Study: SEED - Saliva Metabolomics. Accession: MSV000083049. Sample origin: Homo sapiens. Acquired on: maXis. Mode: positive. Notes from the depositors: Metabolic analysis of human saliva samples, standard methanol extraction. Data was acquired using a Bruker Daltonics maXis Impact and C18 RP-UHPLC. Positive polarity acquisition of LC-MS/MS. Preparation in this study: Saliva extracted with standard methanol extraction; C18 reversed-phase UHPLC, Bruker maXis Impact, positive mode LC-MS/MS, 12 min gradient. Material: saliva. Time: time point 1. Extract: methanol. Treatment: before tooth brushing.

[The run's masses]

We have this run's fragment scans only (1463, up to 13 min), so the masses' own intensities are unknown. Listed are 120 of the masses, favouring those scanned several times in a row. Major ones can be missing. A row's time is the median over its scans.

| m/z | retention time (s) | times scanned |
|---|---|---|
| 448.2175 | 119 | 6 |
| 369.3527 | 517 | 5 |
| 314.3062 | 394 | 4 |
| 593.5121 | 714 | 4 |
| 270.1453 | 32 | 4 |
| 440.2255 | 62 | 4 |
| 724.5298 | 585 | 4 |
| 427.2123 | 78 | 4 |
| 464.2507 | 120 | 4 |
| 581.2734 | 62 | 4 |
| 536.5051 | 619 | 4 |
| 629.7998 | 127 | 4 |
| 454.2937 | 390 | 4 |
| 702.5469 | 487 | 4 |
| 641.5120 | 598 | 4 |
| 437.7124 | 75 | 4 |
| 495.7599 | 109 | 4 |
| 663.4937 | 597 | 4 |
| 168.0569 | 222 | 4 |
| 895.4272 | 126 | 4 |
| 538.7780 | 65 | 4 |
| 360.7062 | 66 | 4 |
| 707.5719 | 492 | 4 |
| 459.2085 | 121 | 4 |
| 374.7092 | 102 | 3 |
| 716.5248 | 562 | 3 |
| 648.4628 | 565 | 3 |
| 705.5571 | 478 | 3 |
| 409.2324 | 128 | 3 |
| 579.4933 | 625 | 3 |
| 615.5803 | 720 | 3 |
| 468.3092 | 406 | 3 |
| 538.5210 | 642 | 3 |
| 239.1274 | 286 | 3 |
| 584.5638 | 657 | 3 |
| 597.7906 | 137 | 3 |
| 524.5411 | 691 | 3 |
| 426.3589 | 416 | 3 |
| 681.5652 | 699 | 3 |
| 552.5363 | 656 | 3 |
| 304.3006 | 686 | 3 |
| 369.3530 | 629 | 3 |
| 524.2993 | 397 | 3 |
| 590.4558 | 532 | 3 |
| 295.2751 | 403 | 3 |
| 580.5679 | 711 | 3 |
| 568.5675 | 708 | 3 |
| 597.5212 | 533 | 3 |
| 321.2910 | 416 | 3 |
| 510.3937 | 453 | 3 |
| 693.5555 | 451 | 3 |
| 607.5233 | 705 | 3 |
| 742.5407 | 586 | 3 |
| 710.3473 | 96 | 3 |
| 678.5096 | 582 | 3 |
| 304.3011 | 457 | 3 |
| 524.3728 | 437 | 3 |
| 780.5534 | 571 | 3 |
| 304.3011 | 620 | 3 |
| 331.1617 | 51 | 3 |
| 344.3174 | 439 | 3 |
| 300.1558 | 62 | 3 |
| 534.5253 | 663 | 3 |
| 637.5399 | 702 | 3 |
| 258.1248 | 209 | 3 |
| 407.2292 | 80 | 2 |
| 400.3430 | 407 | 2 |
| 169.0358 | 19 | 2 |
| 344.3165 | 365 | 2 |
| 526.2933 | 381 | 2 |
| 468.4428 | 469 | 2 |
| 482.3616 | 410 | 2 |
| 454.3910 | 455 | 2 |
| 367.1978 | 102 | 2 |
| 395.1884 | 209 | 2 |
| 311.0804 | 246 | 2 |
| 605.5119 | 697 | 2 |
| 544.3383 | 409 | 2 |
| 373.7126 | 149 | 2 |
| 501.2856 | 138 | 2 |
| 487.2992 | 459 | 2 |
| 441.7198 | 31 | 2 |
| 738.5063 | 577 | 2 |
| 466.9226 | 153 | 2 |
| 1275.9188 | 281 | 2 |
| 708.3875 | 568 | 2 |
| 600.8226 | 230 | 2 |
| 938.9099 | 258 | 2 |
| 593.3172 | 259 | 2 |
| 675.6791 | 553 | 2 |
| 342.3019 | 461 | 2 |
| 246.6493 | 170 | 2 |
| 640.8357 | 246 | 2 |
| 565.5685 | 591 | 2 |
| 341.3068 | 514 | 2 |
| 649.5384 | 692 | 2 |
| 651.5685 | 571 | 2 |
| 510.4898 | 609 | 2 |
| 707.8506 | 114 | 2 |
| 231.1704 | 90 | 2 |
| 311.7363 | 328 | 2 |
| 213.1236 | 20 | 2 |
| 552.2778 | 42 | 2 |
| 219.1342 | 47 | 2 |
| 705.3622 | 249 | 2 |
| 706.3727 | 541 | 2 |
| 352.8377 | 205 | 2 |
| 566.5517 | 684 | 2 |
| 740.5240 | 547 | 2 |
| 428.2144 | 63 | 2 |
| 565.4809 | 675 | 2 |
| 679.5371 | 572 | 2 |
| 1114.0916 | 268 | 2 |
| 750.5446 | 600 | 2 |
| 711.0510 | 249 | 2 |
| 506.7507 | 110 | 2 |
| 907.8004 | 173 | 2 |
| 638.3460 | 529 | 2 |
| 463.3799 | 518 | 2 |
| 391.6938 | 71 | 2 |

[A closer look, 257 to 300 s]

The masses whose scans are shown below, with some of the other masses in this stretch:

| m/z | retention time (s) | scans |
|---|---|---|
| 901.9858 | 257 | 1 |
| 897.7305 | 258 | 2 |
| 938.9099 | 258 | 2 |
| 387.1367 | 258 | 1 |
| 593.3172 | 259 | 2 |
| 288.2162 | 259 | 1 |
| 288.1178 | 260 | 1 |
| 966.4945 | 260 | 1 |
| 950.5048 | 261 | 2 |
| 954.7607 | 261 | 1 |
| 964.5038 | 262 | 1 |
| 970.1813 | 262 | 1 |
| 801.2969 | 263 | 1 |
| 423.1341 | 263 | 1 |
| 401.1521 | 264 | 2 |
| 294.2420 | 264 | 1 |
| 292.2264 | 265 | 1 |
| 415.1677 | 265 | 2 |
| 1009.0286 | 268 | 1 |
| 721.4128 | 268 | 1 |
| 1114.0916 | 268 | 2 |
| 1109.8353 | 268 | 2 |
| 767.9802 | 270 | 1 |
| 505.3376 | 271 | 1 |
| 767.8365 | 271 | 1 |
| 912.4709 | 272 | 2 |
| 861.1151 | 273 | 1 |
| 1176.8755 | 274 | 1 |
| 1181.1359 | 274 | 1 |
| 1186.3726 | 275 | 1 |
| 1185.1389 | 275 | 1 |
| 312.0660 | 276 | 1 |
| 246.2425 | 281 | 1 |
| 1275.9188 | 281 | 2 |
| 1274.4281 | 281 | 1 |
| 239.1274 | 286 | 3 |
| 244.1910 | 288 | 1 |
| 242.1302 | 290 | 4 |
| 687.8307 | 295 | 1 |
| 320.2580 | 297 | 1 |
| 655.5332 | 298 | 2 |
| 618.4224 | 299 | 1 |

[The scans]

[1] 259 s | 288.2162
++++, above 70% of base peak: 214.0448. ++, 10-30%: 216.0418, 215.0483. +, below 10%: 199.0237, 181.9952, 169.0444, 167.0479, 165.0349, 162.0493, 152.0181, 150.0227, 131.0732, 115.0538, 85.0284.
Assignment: Tentative composition C15H30NO4+. Some main peaks are unassigned, so the spectrum may be mixed.

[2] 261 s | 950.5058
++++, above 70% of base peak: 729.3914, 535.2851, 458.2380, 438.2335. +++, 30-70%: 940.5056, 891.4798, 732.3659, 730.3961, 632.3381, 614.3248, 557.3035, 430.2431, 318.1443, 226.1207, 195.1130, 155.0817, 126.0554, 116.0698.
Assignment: By mass alone: 126.0554 C6H8NO2+.

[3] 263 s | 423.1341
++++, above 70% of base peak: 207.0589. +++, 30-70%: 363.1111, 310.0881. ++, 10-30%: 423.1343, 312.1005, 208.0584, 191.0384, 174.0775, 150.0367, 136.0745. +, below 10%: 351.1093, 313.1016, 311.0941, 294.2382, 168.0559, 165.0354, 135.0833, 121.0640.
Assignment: Ion C21H24N2NaO4S+, likely [M+Na]+ of C21H24N2O4S; structure open. Class: Benzothiazepines. Another ion of the same compound would help confirm this.
Fragment ions: 423.1343 C21H24N2NaO4S+ precursor; 310.0881 C16H17NNaO2S+; 208.0584 C8H11NNaO4+; 207.0589 C10H11N2OS+; 191.0384 C7H11O4S+; 174.0775 C7H12NO4+; 165.0354 C7H10NaOS+; 150.0367 C8H8NS+; 136.0745 C6H11NNaO+; 135.0833 C6H15OS+

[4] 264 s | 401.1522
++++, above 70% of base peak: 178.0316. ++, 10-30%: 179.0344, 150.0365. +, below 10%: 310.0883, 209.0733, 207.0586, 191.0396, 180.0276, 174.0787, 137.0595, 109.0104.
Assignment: Elutes with scan 3, and the two masses fit one molecule, C21H24N2O4S, as [M+Na]+ there and [M+H]+ here. Tentatively CC(=O)OC1C(=O)N(CCN(C)C)c2ccccc2SC1c1ccc(O)cc1 (C21H24N2O4S, [M+H]+). Class: Benzothiazepines. This scan alone may not settle the call.
Chance of each structure for C21H24N2O4S [M+H]+: CC(=O)OC1C(=O)N(CCN(C)C)c2ccccc2SC1c1ccc(O)cc1: 51%; N-Desmethyl Diltiazem, CNCCN1C(=O)C(OC(C)=O)C(c2ccc(OC)cc2)Sc2ccccc21: 12%; not listed: 37%
Fragment ions: 207.0586 C10H11N2OS+; 178.0316 C9H8NOS+

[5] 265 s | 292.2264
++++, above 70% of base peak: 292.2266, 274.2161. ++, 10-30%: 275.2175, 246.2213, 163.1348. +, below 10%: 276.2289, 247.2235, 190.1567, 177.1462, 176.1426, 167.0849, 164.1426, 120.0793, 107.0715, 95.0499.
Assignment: Ion C18H30NO2+, likely [M+H]+ of C18H29NO2; structure open. This scan alone may not settle the call.
Fragment ions: 292.2266 C18H30NO2+ precursor; 274.2161 C18H28NO+ loss of H2O; 246.2213 C17H28N+ loss of CH2O2

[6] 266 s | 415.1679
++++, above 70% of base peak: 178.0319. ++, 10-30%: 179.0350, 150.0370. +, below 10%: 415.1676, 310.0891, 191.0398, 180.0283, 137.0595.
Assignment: Diltiazem, C22H26N2O4S, [M+H]+, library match (level 2). SMILES C(CN1C(=O)C(OC(C)=O)C(c2ccc(OC)cc2)Sc2ccccc21)N(C)C. Belongs to Benzothiazepines.
Fragment ions: 415.1676 C22H27N2O4S+ precursor; 310.0891 C18H16NO2S+; 178.0319 C9H8NOS+; 150.0370 C8H8NS+; 137.0595 C8H9O2+

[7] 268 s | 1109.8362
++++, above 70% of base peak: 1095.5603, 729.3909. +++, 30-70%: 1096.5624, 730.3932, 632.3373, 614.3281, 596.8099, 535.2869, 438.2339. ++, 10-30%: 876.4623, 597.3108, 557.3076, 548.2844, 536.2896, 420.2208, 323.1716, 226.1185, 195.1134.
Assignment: No confident match or formula.

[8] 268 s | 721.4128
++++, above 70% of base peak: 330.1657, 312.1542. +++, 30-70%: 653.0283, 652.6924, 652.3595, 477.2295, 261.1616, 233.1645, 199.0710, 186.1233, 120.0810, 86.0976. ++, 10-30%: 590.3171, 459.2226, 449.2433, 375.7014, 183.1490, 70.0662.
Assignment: By mass alone: 120.0810 C8H10N+. Commonly read as 120.0810 (phenylalanine immonium), though other structures fit.

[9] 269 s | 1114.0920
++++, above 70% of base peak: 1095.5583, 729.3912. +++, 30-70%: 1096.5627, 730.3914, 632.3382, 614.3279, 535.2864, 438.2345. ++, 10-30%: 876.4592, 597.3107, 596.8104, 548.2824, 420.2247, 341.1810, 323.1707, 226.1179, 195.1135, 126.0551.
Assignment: Not annotated.

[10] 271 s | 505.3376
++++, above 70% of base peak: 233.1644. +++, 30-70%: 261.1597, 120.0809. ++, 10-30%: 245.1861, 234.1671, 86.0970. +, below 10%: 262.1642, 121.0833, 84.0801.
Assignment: The ion is C27H45N4O5+. Class: Polypeptides.
Fragment ions: 261.1597 C15H21N2O2+; 245.1861 C12H25N2O3+; 233.1644 C14H21N2O+; 120.0809 C8H10N+; 86.0970 C5H12N+

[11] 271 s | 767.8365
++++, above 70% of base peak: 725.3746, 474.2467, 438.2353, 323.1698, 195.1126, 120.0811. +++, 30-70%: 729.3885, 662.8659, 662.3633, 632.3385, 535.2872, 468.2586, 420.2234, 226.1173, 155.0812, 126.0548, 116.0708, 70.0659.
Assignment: By mass alone: 120.0811 C8H10N+, 116.0708 C5H10NO2+, 70.0659 C4H8N+. Commonly read as 120.0811 (phenylalanine immonium), 70.0659 (proline immonium), though other structures fit.

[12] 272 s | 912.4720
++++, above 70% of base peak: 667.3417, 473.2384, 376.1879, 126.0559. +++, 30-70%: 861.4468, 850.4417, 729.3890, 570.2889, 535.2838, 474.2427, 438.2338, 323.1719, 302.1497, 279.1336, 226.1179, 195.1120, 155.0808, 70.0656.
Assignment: By mass alone: 126.0559 C6H8NO2+, 70.0656 C4H8N+. Commonly read as 70.0656 (proline immonium), though other structures fit.

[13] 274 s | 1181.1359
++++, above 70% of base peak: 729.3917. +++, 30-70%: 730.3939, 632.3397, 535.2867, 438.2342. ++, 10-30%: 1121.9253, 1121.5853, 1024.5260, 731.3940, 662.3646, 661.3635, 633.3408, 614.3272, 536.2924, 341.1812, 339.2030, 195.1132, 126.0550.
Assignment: Unknown.

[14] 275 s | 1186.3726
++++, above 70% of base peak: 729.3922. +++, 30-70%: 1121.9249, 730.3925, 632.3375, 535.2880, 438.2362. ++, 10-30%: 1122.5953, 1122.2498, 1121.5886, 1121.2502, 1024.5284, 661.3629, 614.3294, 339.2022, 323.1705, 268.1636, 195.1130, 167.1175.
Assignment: No confident match or formula.

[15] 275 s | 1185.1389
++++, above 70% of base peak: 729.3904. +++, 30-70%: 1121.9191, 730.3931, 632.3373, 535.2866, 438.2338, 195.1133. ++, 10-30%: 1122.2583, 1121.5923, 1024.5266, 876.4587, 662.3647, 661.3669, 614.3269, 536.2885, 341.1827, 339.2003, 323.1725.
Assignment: Not annotated.

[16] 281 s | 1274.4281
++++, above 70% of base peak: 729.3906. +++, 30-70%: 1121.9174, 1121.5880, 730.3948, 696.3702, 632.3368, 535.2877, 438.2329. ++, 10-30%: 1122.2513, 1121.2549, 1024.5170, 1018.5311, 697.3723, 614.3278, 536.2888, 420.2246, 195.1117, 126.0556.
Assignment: By mass alone: 126.0556 C6H8NO2+.

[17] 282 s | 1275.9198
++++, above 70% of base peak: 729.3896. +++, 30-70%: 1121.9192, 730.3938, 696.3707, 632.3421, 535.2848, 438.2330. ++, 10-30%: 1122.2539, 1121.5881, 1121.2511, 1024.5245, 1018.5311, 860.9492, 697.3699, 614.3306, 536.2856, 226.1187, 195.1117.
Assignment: No annotation.

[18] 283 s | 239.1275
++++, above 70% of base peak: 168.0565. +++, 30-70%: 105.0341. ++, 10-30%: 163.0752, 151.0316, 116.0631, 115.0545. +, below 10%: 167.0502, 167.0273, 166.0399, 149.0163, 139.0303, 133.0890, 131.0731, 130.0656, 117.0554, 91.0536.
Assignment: By mass alone: 130.0656 C9H8N+.

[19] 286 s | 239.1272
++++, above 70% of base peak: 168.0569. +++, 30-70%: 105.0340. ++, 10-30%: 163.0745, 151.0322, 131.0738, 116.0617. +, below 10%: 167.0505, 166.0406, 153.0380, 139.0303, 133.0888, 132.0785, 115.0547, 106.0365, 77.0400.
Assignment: Candidate ion formulas, none certain: C13H19O4+ 0.16.

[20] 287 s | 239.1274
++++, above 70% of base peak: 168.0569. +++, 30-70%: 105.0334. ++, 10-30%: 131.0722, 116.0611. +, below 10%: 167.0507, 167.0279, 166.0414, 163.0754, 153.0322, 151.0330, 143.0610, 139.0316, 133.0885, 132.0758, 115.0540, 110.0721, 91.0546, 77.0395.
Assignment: By mass alone: 91.0546 C7H7+. Candidate ion formulas, none certain: C13H19O4+ 0.33.

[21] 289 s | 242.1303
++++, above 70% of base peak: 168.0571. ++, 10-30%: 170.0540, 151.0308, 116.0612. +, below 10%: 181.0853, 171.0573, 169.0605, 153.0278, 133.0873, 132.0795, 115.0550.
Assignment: threo-Dihydrobupropion, CC(NC(C)(C)C)C(O)c1cccc(Cl)c1 or a close isomer (C13H20ClNO, [M+H]+). Class: Benzene and substituted derivatives.
Chance of each structure for C13H20ClNO [M+H]+: threo-Dihydrobupropion, CC(NC(C)(C)C)C(O)c1cccc(Cl)c1: 45%; not listed: 55%
Fragment ions: 168.0571 C9H11ClN+ loss of C4H10O; 115.0550 C9H7+

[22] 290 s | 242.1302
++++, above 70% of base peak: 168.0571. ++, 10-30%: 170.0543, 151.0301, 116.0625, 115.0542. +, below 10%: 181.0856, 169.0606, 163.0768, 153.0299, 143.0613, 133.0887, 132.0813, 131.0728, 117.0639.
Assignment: Tentatively threo-Dihydrobupropion, CC(NC(C)(C)C)C(O)c1cccc(Cl)c1 (C13H20ClNO, [M+H]+). Class: Benzene and substituted derivatives.
Chance of each structure for C13H20ClNO [M+H]+: threo-Dihydrobupropion, CC(NC(C)(C)C)C(O)c1cccc(Cl)c1: 62%; not listed: 38%
Fragment ions: 168.0571 C9H11ClN+ loss of C4H10O; 132.0813 C9H10N+; 116.0625 C9H8+•; 115.0542 C9H7+

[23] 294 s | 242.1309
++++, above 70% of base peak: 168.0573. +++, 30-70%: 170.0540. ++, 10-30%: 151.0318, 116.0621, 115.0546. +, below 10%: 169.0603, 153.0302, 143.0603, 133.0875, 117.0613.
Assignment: threo-Dihydrobupropion, CC(NC(C)(C)C)C(O)c1cccc(Cl)c1 or a close isomer (C13H20ClNO, [M+H]+). Class: Benzene and substituted derivatives.
Chance of each structure for C13H20ClNO [M+H]+: threo-Dihydrobupropion, CC(NC(C)(C)C)C(O)c1cccc(Cl)c1: 46%; not listed: 54%
Fragment ions: 168.0573 C9H11ClN+ loss of C4H10O; 116.0621 C9H8+•; 115.0546 C9H7+

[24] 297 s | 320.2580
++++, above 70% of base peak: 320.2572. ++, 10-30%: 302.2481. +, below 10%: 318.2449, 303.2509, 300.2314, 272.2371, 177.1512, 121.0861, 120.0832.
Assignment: Mass differences fit H2O to 302.2481. Candidate ion formulas, none certain: C20H34NO2+ 0.90. Top candidate: [M+H]+ of C20H33NO2. Under C20H34NO2+: assigned ions: 302.2481 C20H32NO+, 272.2371 C19H30N+.

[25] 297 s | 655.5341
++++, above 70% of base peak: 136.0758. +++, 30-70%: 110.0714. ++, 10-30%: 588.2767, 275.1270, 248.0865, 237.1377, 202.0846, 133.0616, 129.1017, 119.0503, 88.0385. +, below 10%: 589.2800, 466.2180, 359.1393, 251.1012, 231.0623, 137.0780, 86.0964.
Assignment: By mass alone: 110.0714 C5H8N3+, 86.0964 C5H12N+. Commonly read as 110.0714 (histidine immonium), though other structures fit.

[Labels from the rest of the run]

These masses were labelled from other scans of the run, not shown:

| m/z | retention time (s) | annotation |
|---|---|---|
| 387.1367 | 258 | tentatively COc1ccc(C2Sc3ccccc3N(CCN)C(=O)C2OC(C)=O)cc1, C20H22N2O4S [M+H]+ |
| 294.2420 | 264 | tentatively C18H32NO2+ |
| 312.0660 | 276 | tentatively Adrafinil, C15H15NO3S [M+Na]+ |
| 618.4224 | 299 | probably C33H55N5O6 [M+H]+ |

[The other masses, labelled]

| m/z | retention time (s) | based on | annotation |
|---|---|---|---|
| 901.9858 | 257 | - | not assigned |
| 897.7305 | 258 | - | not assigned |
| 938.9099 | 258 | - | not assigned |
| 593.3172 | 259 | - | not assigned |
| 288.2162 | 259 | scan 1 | tentatively C15H30NO4+ (the spectrum may be mixed) |
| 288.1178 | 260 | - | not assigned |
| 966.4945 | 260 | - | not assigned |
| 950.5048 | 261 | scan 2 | not assigned |
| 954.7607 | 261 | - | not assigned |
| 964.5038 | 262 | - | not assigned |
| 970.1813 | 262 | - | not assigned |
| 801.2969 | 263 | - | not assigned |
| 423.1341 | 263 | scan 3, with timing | probably [M+Na]+ of the molecule that gives 401.1521 (C21H24N2O4S) |
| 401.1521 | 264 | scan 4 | tentatively CC(=O)OC1C(=O)N(CCN(C)C)c2ccccc2SC1c1ccc(O)cc1, C21H24N2O4S [M+H]+ |
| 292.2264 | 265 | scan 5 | probably C18H29NO2 [M+H]+ |
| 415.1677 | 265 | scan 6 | putatively Diltiazem, C22H26N2O4S [M+H]+ |
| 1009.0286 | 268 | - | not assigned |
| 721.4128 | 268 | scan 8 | not assigned |
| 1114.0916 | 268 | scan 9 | not assigned |
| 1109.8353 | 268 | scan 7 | not assigned |
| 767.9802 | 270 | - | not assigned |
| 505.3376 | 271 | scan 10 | C27H45N4O5+ |
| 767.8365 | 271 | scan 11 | not assigned |
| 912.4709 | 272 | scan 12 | not assigned |
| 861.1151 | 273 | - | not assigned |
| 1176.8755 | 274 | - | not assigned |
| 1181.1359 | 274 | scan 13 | not assigned |
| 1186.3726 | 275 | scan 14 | not assigned |
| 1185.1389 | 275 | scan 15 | not assigned |
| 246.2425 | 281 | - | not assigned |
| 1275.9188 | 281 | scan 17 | not assigned |
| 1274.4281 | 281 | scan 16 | not assigned |
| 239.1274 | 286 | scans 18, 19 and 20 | not assigned |
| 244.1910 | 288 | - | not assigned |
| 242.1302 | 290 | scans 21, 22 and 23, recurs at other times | threo-Dihydrobupropion or an isomer, C13H20ClNO [M+H]+ (perhaps background, or a peak's tail) |
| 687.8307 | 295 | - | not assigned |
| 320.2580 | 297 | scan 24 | not assigned |
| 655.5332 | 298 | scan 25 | not assigned |

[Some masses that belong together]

- At 264 s, 2 masses probably come from one molecule, tentatively CC(=O)OC1C(=O)N(CCN(C)C)c2ccccc2SC1c1ccc(O)cc1 (C21H24N2O4S): 401.1521 [M+H]+ and 423.1341 [M+Na]+.